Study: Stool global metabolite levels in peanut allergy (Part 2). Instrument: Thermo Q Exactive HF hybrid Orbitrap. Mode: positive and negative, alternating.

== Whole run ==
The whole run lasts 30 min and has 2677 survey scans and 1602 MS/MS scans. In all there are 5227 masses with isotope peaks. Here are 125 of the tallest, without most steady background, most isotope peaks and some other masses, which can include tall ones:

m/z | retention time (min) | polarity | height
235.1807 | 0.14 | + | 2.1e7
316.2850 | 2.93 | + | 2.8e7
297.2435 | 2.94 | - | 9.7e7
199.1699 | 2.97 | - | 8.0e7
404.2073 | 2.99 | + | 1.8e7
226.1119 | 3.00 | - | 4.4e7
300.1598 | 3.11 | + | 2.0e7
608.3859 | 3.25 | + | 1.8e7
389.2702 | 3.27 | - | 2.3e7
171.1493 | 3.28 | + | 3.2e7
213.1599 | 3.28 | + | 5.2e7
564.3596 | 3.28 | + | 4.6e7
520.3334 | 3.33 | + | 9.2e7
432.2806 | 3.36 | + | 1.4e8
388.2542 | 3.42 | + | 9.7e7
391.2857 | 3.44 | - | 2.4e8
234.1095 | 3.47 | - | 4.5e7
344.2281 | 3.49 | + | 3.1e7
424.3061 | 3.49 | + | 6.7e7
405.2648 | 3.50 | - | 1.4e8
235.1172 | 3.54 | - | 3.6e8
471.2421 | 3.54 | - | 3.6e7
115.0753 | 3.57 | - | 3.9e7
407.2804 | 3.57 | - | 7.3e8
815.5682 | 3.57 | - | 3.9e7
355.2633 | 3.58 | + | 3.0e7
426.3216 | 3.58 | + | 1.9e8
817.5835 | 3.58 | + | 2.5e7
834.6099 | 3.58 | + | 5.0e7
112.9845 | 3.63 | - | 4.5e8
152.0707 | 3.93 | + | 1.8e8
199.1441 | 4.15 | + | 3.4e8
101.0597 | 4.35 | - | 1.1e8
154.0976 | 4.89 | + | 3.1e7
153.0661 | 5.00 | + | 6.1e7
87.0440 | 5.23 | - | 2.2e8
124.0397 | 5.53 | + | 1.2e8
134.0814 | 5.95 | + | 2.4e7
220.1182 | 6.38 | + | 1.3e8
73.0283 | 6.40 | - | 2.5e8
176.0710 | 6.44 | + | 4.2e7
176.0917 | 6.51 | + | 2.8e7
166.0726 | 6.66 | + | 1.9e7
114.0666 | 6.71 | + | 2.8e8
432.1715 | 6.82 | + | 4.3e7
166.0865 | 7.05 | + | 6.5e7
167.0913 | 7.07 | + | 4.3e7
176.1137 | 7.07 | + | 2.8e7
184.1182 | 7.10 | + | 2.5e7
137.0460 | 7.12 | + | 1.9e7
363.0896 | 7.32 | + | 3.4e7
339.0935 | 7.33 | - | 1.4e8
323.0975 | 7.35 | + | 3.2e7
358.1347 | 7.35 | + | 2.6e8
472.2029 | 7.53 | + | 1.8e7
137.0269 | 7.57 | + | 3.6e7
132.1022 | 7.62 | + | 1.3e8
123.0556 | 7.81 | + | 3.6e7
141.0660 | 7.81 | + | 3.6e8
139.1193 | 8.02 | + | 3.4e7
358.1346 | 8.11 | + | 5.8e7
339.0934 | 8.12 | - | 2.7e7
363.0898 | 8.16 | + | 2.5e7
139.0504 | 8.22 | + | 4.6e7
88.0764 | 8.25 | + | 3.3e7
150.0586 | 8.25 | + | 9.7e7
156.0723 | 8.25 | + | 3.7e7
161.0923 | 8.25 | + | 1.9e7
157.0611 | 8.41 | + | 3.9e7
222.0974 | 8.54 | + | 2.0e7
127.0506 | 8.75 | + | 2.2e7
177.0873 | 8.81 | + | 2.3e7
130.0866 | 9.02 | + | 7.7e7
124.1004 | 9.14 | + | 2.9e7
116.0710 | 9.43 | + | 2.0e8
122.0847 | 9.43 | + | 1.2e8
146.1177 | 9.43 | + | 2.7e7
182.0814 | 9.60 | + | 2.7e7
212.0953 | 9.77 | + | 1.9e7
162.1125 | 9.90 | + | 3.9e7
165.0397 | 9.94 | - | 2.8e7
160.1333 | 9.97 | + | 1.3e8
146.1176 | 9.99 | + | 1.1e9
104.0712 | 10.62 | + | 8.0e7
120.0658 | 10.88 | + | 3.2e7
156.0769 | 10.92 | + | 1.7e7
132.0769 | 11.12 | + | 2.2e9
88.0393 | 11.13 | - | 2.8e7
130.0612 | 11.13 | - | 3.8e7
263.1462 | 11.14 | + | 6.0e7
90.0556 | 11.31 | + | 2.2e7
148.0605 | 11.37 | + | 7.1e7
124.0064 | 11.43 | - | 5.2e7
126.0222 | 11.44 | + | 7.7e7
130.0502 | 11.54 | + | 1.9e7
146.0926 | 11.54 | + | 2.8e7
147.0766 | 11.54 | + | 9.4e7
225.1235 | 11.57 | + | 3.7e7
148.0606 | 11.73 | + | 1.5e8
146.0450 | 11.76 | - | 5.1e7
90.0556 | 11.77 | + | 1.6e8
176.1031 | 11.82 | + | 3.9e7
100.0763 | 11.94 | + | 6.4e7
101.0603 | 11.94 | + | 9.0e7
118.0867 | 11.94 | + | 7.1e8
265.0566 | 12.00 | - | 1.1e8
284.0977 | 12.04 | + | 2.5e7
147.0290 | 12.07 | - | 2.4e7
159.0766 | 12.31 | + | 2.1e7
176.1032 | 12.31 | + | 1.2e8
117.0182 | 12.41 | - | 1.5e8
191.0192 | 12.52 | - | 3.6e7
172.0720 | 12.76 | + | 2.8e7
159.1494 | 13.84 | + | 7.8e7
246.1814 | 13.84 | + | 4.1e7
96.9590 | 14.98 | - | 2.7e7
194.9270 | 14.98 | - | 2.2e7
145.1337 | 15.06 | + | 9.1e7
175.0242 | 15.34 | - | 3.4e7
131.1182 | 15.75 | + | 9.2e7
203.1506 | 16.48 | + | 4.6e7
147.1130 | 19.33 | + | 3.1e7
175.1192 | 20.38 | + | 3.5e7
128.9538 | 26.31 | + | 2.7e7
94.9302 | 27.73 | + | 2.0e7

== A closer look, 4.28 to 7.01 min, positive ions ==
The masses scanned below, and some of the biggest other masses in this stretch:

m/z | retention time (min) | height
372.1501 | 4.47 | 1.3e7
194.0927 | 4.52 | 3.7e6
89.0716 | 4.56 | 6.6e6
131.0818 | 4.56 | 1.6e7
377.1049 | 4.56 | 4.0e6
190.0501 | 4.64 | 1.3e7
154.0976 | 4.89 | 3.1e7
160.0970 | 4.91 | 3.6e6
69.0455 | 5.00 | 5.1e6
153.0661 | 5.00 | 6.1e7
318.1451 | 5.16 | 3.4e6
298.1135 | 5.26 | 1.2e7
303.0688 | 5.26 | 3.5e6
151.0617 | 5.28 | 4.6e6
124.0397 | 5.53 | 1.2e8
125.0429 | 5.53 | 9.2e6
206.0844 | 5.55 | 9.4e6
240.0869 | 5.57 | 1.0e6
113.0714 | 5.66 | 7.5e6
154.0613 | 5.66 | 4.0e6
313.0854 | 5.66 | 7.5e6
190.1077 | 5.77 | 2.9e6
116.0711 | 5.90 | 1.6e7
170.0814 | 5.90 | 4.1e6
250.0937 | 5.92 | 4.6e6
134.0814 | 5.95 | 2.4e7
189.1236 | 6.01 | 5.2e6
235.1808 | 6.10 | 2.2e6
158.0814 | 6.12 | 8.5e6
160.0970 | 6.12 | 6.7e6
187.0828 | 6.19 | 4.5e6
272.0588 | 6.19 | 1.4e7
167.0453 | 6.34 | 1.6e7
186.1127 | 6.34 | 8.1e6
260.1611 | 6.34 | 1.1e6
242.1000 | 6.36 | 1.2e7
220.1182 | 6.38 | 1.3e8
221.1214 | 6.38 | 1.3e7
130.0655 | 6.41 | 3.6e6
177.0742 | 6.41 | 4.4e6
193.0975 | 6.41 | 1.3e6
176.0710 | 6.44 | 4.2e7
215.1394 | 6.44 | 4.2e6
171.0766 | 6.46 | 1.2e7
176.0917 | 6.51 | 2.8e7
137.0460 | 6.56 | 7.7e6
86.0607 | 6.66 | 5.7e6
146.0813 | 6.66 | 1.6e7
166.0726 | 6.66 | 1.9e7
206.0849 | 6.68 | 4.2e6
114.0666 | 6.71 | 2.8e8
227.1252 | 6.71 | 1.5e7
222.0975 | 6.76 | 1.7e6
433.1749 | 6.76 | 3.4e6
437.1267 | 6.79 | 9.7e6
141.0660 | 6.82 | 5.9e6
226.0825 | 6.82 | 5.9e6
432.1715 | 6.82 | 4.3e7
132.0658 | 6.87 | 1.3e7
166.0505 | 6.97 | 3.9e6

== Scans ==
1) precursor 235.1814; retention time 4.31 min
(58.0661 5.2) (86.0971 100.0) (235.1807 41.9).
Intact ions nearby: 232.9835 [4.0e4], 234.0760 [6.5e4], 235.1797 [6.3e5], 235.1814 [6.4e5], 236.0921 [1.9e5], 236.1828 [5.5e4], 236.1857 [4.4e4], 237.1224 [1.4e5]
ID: Ion formula probably C14H23N2O+. Estimated probability 0.58.
Assigned peaks:
- 235.1807 = precursor
- 86.0971 = C5H12N+
- 58.0661 = C3H8N+

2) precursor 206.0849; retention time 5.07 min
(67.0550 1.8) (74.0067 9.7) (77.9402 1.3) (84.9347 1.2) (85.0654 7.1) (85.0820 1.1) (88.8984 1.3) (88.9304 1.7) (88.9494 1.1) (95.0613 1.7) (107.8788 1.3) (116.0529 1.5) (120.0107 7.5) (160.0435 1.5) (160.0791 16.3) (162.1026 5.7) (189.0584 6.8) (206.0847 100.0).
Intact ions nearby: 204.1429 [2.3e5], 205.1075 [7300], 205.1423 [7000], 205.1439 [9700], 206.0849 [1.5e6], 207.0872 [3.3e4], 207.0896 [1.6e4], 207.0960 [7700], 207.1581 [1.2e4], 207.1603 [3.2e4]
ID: Ion formula probably C8H16NO3S+. Estimated probability 0.56.
Assigned peaks:
- 206.0847 = precursor
- 189.0584 = C8H13O3S+ loss of NH3
- 160.0791 = C7H14NOS+ loss of CH2O2
- 160.0435 = C6H10NO2S+ loss of C2H6O
- 116.0529 = C5H10NS+ loss of C3H6O3
- 85.0654 = C5H9O+
- 74.0067 = C2H4NS+
- 67.0550 = C5H7+

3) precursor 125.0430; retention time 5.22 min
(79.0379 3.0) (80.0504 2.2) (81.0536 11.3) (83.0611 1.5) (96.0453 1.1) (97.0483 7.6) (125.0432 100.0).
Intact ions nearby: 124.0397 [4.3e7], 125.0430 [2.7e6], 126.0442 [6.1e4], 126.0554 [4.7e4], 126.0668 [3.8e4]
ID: Ion formula C6H6NO2+; adduct and structure open. The selected precursor is its M+1 isotope peak.

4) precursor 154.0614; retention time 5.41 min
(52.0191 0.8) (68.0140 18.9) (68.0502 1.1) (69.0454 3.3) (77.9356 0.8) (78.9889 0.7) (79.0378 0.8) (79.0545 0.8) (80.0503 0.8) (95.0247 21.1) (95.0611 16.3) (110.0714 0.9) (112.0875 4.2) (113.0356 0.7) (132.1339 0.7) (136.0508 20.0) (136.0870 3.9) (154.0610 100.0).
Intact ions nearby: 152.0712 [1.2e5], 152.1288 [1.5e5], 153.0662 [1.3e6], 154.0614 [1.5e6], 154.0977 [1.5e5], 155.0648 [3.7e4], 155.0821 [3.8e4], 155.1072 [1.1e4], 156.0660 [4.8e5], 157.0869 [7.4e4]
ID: [M+H]+ of C6H7N3O2, probably 4-amino-2-methylpyrimidine-5-carboxylic acid, Cc1ncc(C(=O)O)c(N)n1. Estimated probability 0.70.
Assigned peaks:
- 154.0610 = precursor
- 136.0508 = C6H6N3O+ loss of H2O
- 110.0714 = C5H8N3+ loss of CO2
- 95.0611 = C5H7N2+ loss of CHNO2
- 95.0247 = C4H3N2O+ loss of C2H5NO
- 69.0454 = C3H5N2+ loss of C3H3NO2
- 68.0502 = C4H6N+ loss of C2H2N2O2
- 68.0140 = C3H2NO+ loss of C3H6N2O
Structure candidates for C6H7N3O2 [M+H]+, most likely first:
- 4-amino-2-methylpyrimidine-5-carboxylic acid, Cc1ncc(C(=O)O)c(N)n1, p=0.70
- other, p=0.30

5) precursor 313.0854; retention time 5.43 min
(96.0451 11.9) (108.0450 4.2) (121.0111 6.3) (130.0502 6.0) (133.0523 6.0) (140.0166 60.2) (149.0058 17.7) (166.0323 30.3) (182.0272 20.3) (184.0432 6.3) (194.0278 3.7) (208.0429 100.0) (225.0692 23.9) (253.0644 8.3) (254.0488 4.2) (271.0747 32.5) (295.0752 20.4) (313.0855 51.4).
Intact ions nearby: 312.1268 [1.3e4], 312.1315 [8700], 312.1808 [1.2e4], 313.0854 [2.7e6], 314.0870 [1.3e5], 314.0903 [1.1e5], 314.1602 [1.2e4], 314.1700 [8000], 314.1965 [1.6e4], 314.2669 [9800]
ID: [M+H]+ of C13H16N2O5S, probably Acetaminophen mercapturate, CC(=O)Nc1ccc(O)c(SCC(NC(C)=O)C(=O)O)c1. Estimated probability 0.74.
Assigned peaks:
- 313.0855 = precursor
- 295.0752 = C13H15N2O4S+ loss of H2O
- 271.0747 = C11H15N2O4S+ loss of C2H2O
- 254.0488 = C11H12NO4S+ loss of C2H5NO
- 253.0644 = C11H13N2O3S+ loss of C2H4O2
- 225.0692 = C10H13N2O2S+ loss of C3H4O3
- 208.0429 = C10H10NO2S+
- 184.0432 = C8H10NO2S+ from *Sc1cc(NC(C)=O)ccc1O
- 182.0272 = C8H8NO2S+ from *Sc1cc(NC(C)=O)ccc1O
- 166.0323 = C8H8NOS+
- 149.0058 = C8H5OS+
- 140.0166 = C6H6NOS+
- 130.0502 = C5H8NO3+ from *CC(NC(C)=O)C(=O)O
- 121.0111 = C7H5S+
- 108.0450 = C6H6NO+
- 96.0451 = C5H6NO+
Structure candidates for C13H16N2O5S [M+H]+, most likely first:
- Acetaminophen mercapturate, CC(=O)Nc1ccc(O)c(SCC(NC(C)=O)C(=O)O)c1, p=0.74
- other, p=0.26

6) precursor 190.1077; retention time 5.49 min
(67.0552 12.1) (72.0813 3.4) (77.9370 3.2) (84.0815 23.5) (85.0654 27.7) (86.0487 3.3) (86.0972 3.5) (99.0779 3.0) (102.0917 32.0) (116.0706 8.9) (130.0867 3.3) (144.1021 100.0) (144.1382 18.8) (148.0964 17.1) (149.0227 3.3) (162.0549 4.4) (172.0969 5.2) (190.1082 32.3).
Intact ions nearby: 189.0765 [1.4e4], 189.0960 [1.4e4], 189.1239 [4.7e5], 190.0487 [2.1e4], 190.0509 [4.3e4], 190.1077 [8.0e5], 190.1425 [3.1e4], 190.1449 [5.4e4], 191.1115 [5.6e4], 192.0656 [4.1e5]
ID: Ion formula C8H16NO4+; adduct and structure open. Estimated probability 1.00.
Assigned peaks:
- 190.1082 = precursor
- 172.0969 = C8H14NO3+ loss of H2O
- 148.0964 = C6H14NO3+ loss of C2H2O
- 144.1021 = C7H14NO2+ loss of CH2O2
- 116.0706 = C5H10NO2+ loss of C3H6O2
- 102.0917 = C5H12NO+ loss of C3H4O3
- 85.0654 = C5H9O+
- 84.0815 = C5H10N+
- 67.0552 = C5H7+

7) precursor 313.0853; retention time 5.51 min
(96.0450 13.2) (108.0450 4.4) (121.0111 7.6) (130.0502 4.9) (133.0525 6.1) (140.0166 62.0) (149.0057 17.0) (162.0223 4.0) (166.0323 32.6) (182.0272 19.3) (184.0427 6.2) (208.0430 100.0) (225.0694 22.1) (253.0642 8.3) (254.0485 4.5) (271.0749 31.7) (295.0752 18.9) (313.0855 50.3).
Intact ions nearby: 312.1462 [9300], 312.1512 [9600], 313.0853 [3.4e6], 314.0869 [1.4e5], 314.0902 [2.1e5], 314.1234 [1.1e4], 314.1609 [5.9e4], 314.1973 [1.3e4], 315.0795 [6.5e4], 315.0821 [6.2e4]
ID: [M+H]+ of C13H16N2O5S, probably Acetaminophen mercapturate, CC(=O)Nc1ccc(O)c(SCC(NC(C)=O)C(=O)O)c1. Estimated probability 0.74.
Assigned peaks:
- 313.0855 = precursor
- 295.0752 = C13H15N2O4S+ loss of H2O
- 271.0749 = C11H15N2O4S+ loss of C2H2O
- 254.0485 = C11H12NO4S+ loss of C2H5NO
- 253.0642 = C11H13N2O3S+ loss of C2H4O2
- 225.0694 = C10H13N2O2S+ loss of C3H4O3
- 208.0430 = C10H10NO2S+
- 184.0427 = C8H10NO2S+ from *Sc1cc(NC(C)=O)ccc1O
- 182.0272 = C8H8NO2S+ from *Sc1cc(NC(C)=O)ccc1O
- 166.0323 = C8H8NOS+
- 162.0223 = C5H8NO3S+ from *SCC(NC(C)=O)C(=O)O
- 149.0057 = C8H5OS+
- 140.0166 = C6H6NOS+
- 130.0502 = C5H8NO3+ from *CC(NC(C)=O)C(=O)O
- 121.0111 = C7H5S+
- 108.0450 = C6H6NO+
- 96.0450 = C5H6NO+
Structure candidates for C13H16N2O5S [M+H]+, most likely first:
- Acetaminophen mercapturate, CC(=O)Nc1ccc(O)c(SCC(NC(C)=O)C(=O)O)c1, p=0.74
- other, p=0.26

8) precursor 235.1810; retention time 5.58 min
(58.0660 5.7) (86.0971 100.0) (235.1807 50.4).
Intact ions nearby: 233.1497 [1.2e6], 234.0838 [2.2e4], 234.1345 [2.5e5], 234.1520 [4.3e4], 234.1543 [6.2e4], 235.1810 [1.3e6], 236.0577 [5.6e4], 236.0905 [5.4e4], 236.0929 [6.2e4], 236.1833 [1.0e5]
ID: Likely formula C14H22N2O ([M+H]+, ion C14H23N2O+). Estimated probability 0.80.
Assigned peaks:
- 235.1807 = precursor
- 86.0971 = C5H12N+
- 58.0660 = C3H8N+
Structure candidates for C14H22N2O [M+H]+, most likely first:
- 2-(diethylamino)-N-(2-phenylethyl)acetamide, CCN(CC)CC(=O)NCCc1ccccc1, p=0.10
- other, p=0.90

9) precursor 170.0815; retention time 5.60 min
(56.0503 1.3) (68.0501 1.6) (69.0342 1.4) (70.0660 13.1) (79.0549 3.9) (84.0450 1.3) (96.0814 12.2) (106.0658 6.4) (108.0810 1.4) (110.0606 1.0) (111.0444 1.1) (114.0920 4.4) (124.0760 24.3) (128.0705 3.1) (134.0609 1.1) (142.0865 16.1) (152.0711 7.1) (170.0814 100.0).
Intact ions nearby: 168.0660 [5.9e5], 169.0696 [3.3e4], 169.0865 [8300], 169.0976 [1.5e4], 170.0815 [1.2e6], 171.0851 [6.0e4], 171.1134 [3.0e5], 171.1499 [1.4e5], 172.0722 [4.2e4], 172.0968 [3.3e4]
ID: Ion formula C8H12NO3+; adduct and structure open. Estimated probability 1.00.
Assigned peaks:
- 170.0814 = precursor
- 152.0711 = C8H10NO2+ loss of H2O
- 142.0865 = C7H12NO2+ loss of CO
- 134.0609 = C8H8NO+ loss of 2 H2O
- 128.0705 = C6H10NO2+ loss of C2H2O
- 124.0760 = C7H10NO+ loss of CH2O2
- 114.0920 = C6H12NO+ loss of C2O2
- 111.0444 = C6H7O2+ loss of C2H5NO
- 110.0606 = C6H8NO+ loss of C2H4O2
- 108.0810 = C7H10N+ loss of CH2O3
- 106.0658 = C7H8N+ loss of CH2O2 + H2O
- 96.0814 = C6H10N+ loss of C2H2O3
- 84.0450 = C4H6NO+ loss of C4H6O2
- 79.0549 = C6H7+ loss of C2H5NO3
- 70.0660 = C4H8N+
- 69.0342 = C4H5O+
- 68.0501 = C4H6N+
- 56.0503 = C3H6N+
Structure candidates for C8H11NO3 [M+H]+, most likely first:
- CC1OC(=O)C2CCCN2C1=O, p=0.13
- other, p=0.87

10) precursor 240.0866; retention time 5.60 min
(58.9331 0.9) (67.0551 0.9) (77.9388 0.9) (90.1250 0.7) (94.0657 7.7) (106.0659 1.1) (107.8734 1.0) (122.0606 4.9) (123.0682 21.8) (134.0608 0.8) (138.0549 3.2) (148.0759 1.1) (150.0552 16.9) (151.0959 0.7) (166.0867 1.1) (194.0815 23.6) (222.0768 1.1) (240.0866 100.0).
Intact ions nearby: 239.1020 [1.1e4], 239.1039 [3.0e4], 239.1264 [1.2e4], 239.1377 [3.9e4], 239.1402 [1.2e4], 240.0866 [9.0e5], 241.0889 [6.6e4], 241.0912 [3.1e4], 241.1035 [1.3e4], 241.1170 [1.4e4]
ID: Likely formula C11H13NO5 ([M+H]+, ion C11H14NO5+). Estimated probability 0.82.
Assigned peaks:
- 240.0866 = precursor
- 222.0768 = C11H12NO4+ loss of H2O
- 194.0815 = C10H12NO3+ loss of CH2O2
- 166.0867 = C9H12NO2+ loss of C2H2O3
- 150.0552 = C8H8NO2+ loss of C3H6O3
- 148.0759 = C9H10NO+ loss of C2H4O4
- 138.0549 = C7H8NO2+
- 123.0682 = C7H9NO+•
- 122.0606 = C7H8NO+
- 106.0659 = C7H8N+
- 94.0657 = C6H8N+

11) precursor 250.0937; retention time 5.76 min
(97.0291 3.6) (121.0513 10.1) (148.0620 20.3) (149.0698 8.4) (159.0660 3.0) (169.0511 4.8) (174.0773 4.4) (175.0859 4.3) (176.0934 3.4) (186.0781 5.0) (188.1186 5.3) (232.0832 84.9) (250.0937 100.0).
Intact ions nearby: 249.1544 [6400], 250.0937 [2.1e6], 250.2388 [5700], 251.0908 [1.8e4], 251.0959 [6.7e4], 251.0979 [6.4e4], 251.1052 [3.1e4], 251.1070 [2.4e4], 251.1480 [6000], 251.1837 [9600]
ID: Likely formula C10H11N5O3 ([M+H]+, ion C10H12N5O3+). Estimated probability 0.93.
Assigned peaks:
- 250.0937 = precursor
- 232.0832 = C10H10N5O2+ loss of H2O
- 186.0781 = C9H8N5+ loss of CH2O2 + H2O
- 176.0934 = C8H10N5+ loss of C2H2O3
- 174.0773 = C8H8N5+ loss of C2H4O3
- 169.0511 = C9H5N4+
- 148.0620 = C6H6N5+
- 121.0513 = C5H5N4+
- 97.0291 = C5H5O2+
Structure candidates for C10H11N5O3 [M+H]+, most likely first:
- O=C(O)C(=CCNc1ncnc2nc[nH]c12)CO (in silico), p=0.08
- 8,5'-Cyclo-2'-deoxyadenosine, Nc1ncnc2c1nc1n2C2CC(O)C(O2)C1O, p=0.06
- other, p=0.86

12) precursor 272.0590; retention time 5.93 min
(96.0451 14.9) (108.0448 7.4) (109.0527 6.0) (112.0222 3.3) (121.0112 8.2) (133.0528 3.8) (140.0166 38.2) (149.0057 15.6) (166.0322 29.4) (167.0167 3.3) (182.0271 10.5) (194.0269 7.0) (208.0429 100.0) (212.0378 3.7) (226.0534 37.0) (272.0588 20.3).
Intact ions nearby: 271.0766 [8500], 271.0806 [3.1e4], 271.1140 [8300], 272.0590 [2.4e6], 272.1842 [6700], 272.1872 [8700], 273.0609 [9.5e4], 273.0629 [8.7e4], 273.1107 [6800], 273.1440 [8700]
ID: Likely formula C11H13NO5S ([M+H]+, ion C11H14NO5S+). Estimated probability 0.97.
Assigned peaks:
- 272.0588 = precursor
- 226.0534 = C10H12NO3S+ loss of CH2O2
- 208.0429 = C10H10NO2S+ loss of CH2O2 + H2O
- 194.0269 = C9H8NO2S+ loss of C2H6O3
- 182.0271 = C8H8NO2S+ loss of C3H6O3
- 166.0322 = C8H8NOS+
- 149.0057 = C8H5OS+
- 140.0166 = C6H6NOS+
- 121.0112 = C7H5S+
- 108.0448 = C6H6NO+
- 96.0451 = C5H6NO+
Structure candidates for C11H13NO5S [M+H]+, most likely first:
- CC(=O)Nc1ccc(O)c(SCC(O)C(=O)O)c1 (in silico), p=0.22
- other, p=0.78

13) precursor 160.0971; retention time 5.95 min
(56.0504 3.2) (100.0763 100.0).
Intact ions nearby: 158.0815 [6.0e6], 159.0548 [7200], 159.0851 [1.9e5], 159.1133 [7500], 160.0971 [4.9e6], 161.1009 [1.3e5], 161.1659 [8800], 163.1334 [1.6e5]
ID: [M+H]+ of C7H13NO3, probably C2:0 N-Acyl 5-aminovaleric acid, CC(=O)NCCCCC(=O)O. Estimated probability 0.82.
Assigned peaks:
- 100.0763 = C5H10NO+ from *CCCNC(C)=O
Structure candidates for C7H13NO3 [M+H]+, most likely first:
- C2:0 N-Acyl 5-aminovaleric acid, CC(=O)NCCCCC(=O)O, p=0.82
- other, p=0.18

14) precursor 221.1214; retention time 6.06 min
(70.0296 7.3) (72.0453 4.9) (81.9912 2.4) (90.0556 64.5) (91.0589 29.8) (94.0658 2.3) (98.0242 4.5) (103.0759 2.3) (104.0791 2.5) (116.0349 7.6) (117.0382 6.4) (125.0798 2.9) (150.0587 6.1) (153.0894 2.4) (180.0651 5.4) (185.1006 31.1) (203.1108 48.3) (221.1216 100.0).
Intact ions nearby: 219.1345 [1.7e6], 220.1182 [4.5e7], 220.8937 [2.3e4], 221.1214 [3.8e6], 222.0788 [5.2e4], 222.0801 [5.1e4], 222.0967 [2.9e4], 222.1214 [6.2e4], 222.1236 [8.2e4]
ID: Ion formula C9H18NO5+; adduct and structure open. The selected precursor is its M+1 isotope peak.

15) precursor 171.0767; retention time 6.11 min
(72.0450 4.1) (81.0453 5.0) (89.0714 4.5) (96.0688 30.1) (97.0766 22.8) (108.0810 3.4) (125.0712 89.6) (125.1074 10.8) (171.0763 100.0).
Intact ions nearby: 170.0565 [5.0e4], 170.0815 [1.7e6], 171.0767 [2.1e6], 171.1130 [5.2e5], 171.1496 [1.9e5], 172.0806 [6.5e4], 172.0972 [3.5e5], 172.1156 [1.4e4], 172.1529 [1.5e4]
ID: Tentatively 1-methyl-5-imidazolelactic acid, Cn1cncc1CC(O)C(=O)O (C7H10N2O3, [M+H]+). Estimated probability 0.55.
Assigned peaks:
- 171.0763 = precursor
- 125.0712 = C6H9N2O+ loss of CH2O2
- 97.0766 = C5H9N2+ loss of C2H2O3
- 89.0714 = C3H9N2O+ loss of C4H2O2
- 81.0453 = C4H5N2+ loss of C3H6O3
- 72.0450 = C3H6NO+ loss of C4H5NO2
Structure candidates for C7H10N2O3 [M+H]+, most likely first:
- 1-methyl-5-imidazolelactic acid, Cn1cncc1CC(O)C(=O)O, p=0.55
- 2-hydroxy-3-(1-methylimidazol-4-yl)propanoic acid, Cn1cnc(CC(O)C(=O)O)c1, p=0.07
- other, p=0.38

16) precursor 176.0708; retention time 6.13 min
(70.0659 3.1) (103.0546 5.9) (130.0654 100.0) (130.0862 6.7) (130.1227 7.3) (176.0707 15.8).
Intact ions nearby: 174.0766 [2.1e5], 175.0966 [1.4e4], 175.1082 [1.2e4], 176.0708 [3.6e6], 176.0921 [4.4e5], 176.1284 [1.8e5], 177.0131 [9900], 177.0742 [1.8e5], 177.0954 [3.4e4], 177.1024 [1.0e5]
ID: Tentatively Indole-3-acetic acid, O=C(O)Cc1c[nH]c2ccccc12 (C10H9NO2, [M+H]+). Estimated probability 0.58.
Assigned peaks:
- 176.0707 = precursor
- 130.0654 = C9H8N+ loss of CH2O2
- 103.0546 = C8H7+ loss of C2H3NO2
Structure candidates for C10H9NO2 [M+H]+, most likely first:
- Indole-3-acetic acid, O=C(O)Cc1c[nH]c2ccccc12, p=0.58
- other, p=0.42

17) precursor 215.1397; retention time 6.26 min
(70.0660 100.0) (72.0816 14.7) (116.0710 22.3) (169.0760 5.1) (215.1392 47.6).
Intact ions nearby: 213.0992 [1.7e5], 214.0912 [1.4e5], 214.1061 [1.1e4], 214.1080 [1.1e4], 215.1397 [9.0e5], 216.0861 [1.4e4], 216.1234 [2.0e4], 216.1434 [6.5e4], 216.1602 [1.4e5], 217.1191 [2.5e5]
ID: Likely H-Pro-Val-OH, CC(C)C(NC(=O)C1CCCN1)C(=O)O or a close isomer (C10H18N2O3, [M+H]+). Estimated probability 0.76.
Assigned peaks:
- 215.1392 = precursor
- 116.0710 = C5H10NO2+ loss of C5H9NO
- 72.0816 = C4H10N+
- 70.0660 = C4H8N+

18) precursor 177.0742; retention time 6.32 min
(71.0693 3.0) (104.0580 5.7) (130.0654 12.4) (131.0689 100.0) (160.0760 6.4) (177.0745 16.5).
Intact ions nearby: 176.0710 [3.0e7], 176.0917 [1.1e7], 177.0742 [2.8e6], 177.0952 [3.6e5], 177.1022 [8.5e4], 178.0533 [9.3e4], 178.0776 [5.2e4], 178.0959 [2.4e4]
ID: Precursor loses CH2O2 to 131.0689. No confident formula. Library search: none.

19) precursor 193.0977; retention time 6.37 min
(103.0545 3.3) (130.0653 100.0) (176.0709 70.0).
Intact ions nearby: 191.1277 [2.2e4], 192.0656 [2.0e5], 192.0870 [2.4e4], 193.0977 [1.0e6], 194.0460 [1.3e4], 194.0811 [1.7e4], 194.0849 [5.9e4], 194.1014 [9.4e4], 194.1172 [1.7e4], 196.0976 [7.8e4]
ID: This mass peaks at the same time as that of scan 16, and the two masses fit one molecule, C10H9NO2, as [M+H]+ there and [M+NH4]+ here. That would make the ion C10H13N2O2+.
Assigned peaks:
- 176.0709 = C10H10NO2+ loss of NH3
- 130.0653 = C9H8N+ loss of CH5NO2
Structure candidates for C10H12N2O2 [M+H]+, most likely first:
- 5,6-Dihydroxytryptamine, NCCc1c[nH]c2cc(O)c(O)cc12, p=0.11
- other, p=0.89

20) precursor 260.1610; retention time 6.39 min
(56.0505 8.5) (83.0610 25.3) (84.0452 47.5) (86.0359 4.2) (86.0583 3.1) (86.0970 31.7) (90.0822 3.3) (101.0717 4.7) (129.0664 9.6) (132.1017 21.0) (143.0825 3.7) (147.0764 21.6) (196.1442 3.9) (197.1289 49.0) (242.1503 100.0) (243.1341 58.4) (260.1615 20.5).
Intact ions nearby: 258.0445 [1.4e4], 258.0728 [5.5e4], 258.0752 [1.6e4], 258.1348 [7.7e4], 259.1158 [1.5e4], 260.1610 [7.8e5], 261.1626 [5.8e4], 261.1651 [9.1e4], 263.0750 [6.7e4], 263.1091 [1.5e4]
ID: Likely formula C11H21N3O4 ([M+H]+, ion C11H22N3O4+). Estimated probability 0.96.
Assigned peaks:
- 260.1615 = precursor
- 243.1341 = C11H19N2O4+ loss of NH3
- 242.1503 = C11H20N3O3+ loss of H2O
- 197.1289 = C10H17N2O2+ loss of CH5NO2
- 147.0764 = C5H11N2O3+
- 132.1017 = C6H14NO2+
- 129.0664 = C5H9N2O2+
- 101.0717 = C4H9N2O+
- 86.0970 = C5H12N+
- 84.0452 = C4H6NO+
- 83.0610 = C4H7N2+
- 56.0505 = C3H6N+
Structure candidates for C11H21N3O4 [M+H]+, most likely first:
- Gln-Ile, CCC(C)C(NC(=O)C(N)CCC(N)=O)C(=O)O, p=0.10
- Gln-Leu, CC(C)CC(NC(=O)C(N)CCC(N)=O)C(=O)O, p=0.06
- other, p=0.84

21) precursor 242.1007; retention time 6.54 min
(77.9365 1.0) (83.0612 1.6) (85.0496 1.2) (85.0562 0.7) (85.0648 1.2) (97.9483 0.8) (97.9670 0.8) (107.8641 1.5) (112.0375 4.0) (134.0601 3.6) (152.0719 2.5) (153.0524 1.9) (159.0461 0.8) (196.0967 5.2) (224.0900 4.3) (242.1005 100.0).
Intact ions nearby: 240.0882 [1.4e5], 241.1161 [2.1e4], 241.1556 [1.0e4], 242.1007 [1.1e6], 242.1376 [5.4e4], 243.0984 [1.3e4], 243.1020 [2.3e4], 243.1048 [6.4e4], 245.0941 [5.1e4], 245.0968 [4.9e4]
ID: Ion formula C9H17NNaO5+; adduct and structure open. Estimated probability 0.92. Likely class: Carboxylic acids and derivatives.
Assigned peaks:
- 242.1005 = precursor
- 224.0900 = C9H15NNaO4+ loss of H2O
- 153.0524 = C6H10NaO3+ loss of C3H7NO2
- 152.0719 = C8H10NO2+
- 134.0601 = C8H8NO+
- 112.0375 = C3H7NNaO2+
- 85.0648 = C5H9O+

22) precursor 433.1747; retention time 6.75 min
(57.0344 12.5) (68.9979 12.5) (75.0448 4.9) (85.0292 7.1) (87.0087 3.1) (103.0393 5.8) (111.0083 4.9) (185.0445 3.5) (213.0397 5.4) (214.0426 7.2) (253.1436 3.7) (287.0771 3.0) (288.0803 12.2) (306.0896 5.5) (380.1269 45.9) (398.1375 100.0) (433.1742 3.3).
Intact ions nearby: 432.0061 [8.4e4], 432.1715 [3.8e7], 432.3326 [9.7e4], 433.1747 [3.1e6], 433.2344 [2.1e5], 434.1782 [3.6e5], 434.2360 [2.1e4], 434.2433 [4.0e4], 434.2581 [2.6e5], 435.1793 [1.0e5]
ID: Ion formula probably C15H30NO13+. The selected precursor is its M+1 isotope peak.

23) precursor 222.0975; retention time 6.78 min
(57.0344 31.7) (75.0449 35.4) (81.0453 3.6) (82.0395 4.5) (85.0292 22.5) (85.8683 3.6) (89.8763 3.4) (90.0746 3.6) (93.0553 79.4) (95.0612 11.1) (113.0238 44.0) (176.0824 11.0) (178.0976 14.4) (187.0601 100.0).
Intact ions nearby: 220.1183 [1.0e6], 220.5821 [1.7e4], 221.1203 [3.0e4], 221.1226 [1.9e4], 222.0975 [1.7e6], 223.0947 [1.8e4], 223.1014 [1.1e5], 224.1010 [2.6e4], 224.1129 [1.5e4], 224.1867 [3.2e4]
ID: Likely formula C8H12O6 ([M+NH4]+, ion C8H16NO6+). Estimated probability 0.85.
Assigned peaks:
- 187.0601 = C8H11O5+ loss of H2O + NH3
- 113.0238 = C5H5O3+
- 93.0553 = C3H9O3+
- 85.0292 = C4H5O2+
- 75.0449 = C3H7O2+
- 57.0344 = C3H5O+

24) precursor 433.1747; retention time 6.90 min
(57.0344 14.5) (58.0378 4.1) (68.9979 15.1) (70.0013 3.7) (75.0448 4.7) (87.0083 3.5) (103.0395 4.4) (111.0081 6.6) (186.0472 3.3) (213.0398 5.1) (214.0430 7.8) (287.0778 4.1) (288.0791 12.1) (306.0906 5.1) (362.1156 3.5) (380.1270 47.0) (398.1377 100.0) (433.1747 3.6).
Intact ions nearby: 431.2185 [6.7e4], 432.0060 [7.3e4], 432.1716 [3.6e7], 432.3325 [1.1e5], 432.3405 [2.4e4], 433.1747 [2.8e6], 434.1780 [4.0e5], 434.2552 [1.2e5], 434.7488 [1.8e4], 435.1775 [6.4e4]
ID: Ion formula probably C15H30NO13+. The selected precursor is its M+1 isotope peak.

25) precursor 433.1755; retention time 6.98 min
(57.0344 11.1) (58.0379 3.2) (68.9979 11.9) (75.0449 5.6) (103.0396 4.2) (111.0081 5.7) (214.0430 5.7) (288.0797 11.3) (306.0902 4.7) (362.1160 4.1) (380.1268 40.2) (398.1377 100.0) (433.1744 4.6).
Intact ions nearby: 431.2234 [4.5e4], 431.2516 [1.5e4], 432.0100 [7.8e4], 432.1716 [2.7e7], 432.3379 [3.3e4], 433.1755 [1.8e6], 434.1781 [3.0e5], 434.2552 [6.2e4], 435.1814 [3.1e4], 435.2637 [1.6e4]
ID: Ion formula probably C15H30NO13+. The selected precursor is its M+1 isotope peak.

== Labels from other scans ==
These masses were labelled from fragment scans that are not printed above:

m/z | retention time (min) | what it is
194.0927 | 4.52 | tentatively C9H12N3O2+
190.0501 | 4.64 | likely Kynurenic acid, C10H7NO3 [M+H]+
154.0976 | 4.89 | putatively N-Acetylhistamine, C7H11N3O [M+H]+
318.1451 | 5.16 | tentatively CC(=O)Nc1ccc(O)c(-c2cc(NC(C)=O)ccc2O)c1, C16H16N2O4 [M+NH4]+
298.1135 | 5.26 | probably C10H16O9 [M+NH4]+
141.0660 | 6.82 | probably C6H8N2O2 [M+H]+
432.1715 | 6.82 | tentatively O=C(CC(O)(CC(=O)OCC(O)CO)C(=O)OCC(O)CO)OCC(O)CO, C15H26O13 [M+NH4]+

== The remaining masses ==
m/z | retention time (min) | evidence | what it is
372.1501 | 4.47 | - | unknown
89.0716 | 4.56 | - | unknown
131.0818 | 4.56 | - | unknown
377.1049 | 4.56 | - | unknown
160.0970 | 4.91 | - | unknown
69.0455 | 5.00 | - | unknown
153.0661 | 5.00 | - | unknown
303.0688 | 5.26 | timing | probably [M+Na]+ of the molecule that gives 298.1135 (C10H16O9)
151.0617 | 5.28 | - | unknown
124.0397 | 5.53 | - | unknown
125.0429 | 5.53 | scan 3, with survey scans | probably an isotope peak of 124.0397
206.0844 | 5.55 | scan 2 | tentatively C8H16NO3S+
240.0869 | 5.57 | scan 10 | probably C11H13NO5 [M+H]+
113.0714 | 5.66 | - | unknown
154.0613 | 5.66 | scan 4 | likely 4-amino-2-methylpyrimidine-5-carboxylic acid, C6H7N3O2 [M+H]+
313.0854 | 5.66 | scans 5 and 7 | likely Acetaminophen mercapturate, C13H16N2O5S [M+H]+
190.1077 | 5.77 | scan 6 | C8H16NO4+
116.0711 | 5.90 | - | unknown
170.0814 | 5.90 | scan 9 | C8H12NO3+
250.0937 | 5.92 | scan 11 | probably C10H11N5O3 [M+H]+
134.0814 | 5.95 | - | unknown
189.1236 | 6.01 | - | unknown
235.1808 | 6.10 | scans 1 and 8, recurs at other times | probably C14H22N2O [M+H]+ (perhaps background, or a peak's tail)
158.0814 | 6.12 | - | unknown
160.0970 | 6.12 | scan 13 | likely C2:0 N-Acyl 5-aminovaleric acid, C7H13NO3 [M+H]+
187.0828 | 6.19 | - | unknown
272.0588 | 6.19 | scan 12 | probably C11H13NO5S [M+H]+
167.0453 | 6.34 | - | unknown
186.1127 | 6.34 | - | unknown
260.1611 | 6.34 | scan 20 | probably C11H21N3O4 [M+H]+
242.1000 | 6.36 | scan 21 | C9H17NNaO5+
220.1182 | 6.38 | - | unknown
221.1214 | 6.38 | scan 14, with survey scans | probably an isotope peak of 220.1182
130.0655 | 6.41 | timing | probably an in-source fragment of the molecule that gives 176.0710 (tentatively Indole-3-acetic acid)
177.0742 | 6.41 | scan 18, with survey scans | probably an isotope peak of 176.0710
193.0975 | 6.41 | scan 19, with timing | probably [M+NH4]+ of the molecule that gives 176.0710 (tentatively Indole-3-acetic acid)
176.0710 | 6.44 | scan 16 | tentatively Indole-3-acetic acid, C10H9NO2 [M+H]+
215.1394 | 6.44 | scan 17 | likely H-Pro-Val-OH or an isomer, C10H18N2O3 [M+H]+
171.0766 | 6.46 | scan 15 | tentatively 1-methyl-5-imidazolelactic acid, C7H10N2O3 [M+H]+
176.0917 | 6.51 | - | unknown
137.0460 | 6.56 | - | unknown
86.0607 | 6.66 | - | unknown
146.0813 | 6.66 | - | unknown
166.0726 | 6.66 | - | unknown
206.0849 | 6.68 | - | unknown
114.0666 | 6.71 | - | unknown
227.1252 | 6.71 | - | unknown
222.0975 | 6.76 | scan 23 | probably C8H12O6 [M+NH4]+
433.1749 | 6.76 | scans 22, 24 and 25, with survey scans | probably an isotope peak of 432.1715
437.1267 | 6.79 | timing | probably [M+Na]+ of the molecule that gives 432.1715 (C15H26O13)
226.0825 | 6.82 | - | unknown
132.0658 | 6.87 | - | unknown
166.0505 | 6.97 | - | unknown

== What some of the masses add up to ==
- At 5.26 min, 2 masses probably come from one molecule, C10H16O9: 298.1135 [M+NH4]+ and 303.0688 [M+Na]+.
- At 6.44 min, 3 masses probably come from one molecule, tentatively Indole-3-acetic acid (C10H9NO2): 176.0710 [M+H]+, 193.0975 [M+NH4]+ and 130.0655 fragment.
- At 6.82 min, 2 masses probably come from one molecule, tentatively O=C(CC(O)(CC(=O)OCC(O)CO)C(=O)OCC(O)CO)OCC(O)CO (C15H26O13): 432.1715 [M+NH4]+ and 437.1267 [M+Na]+.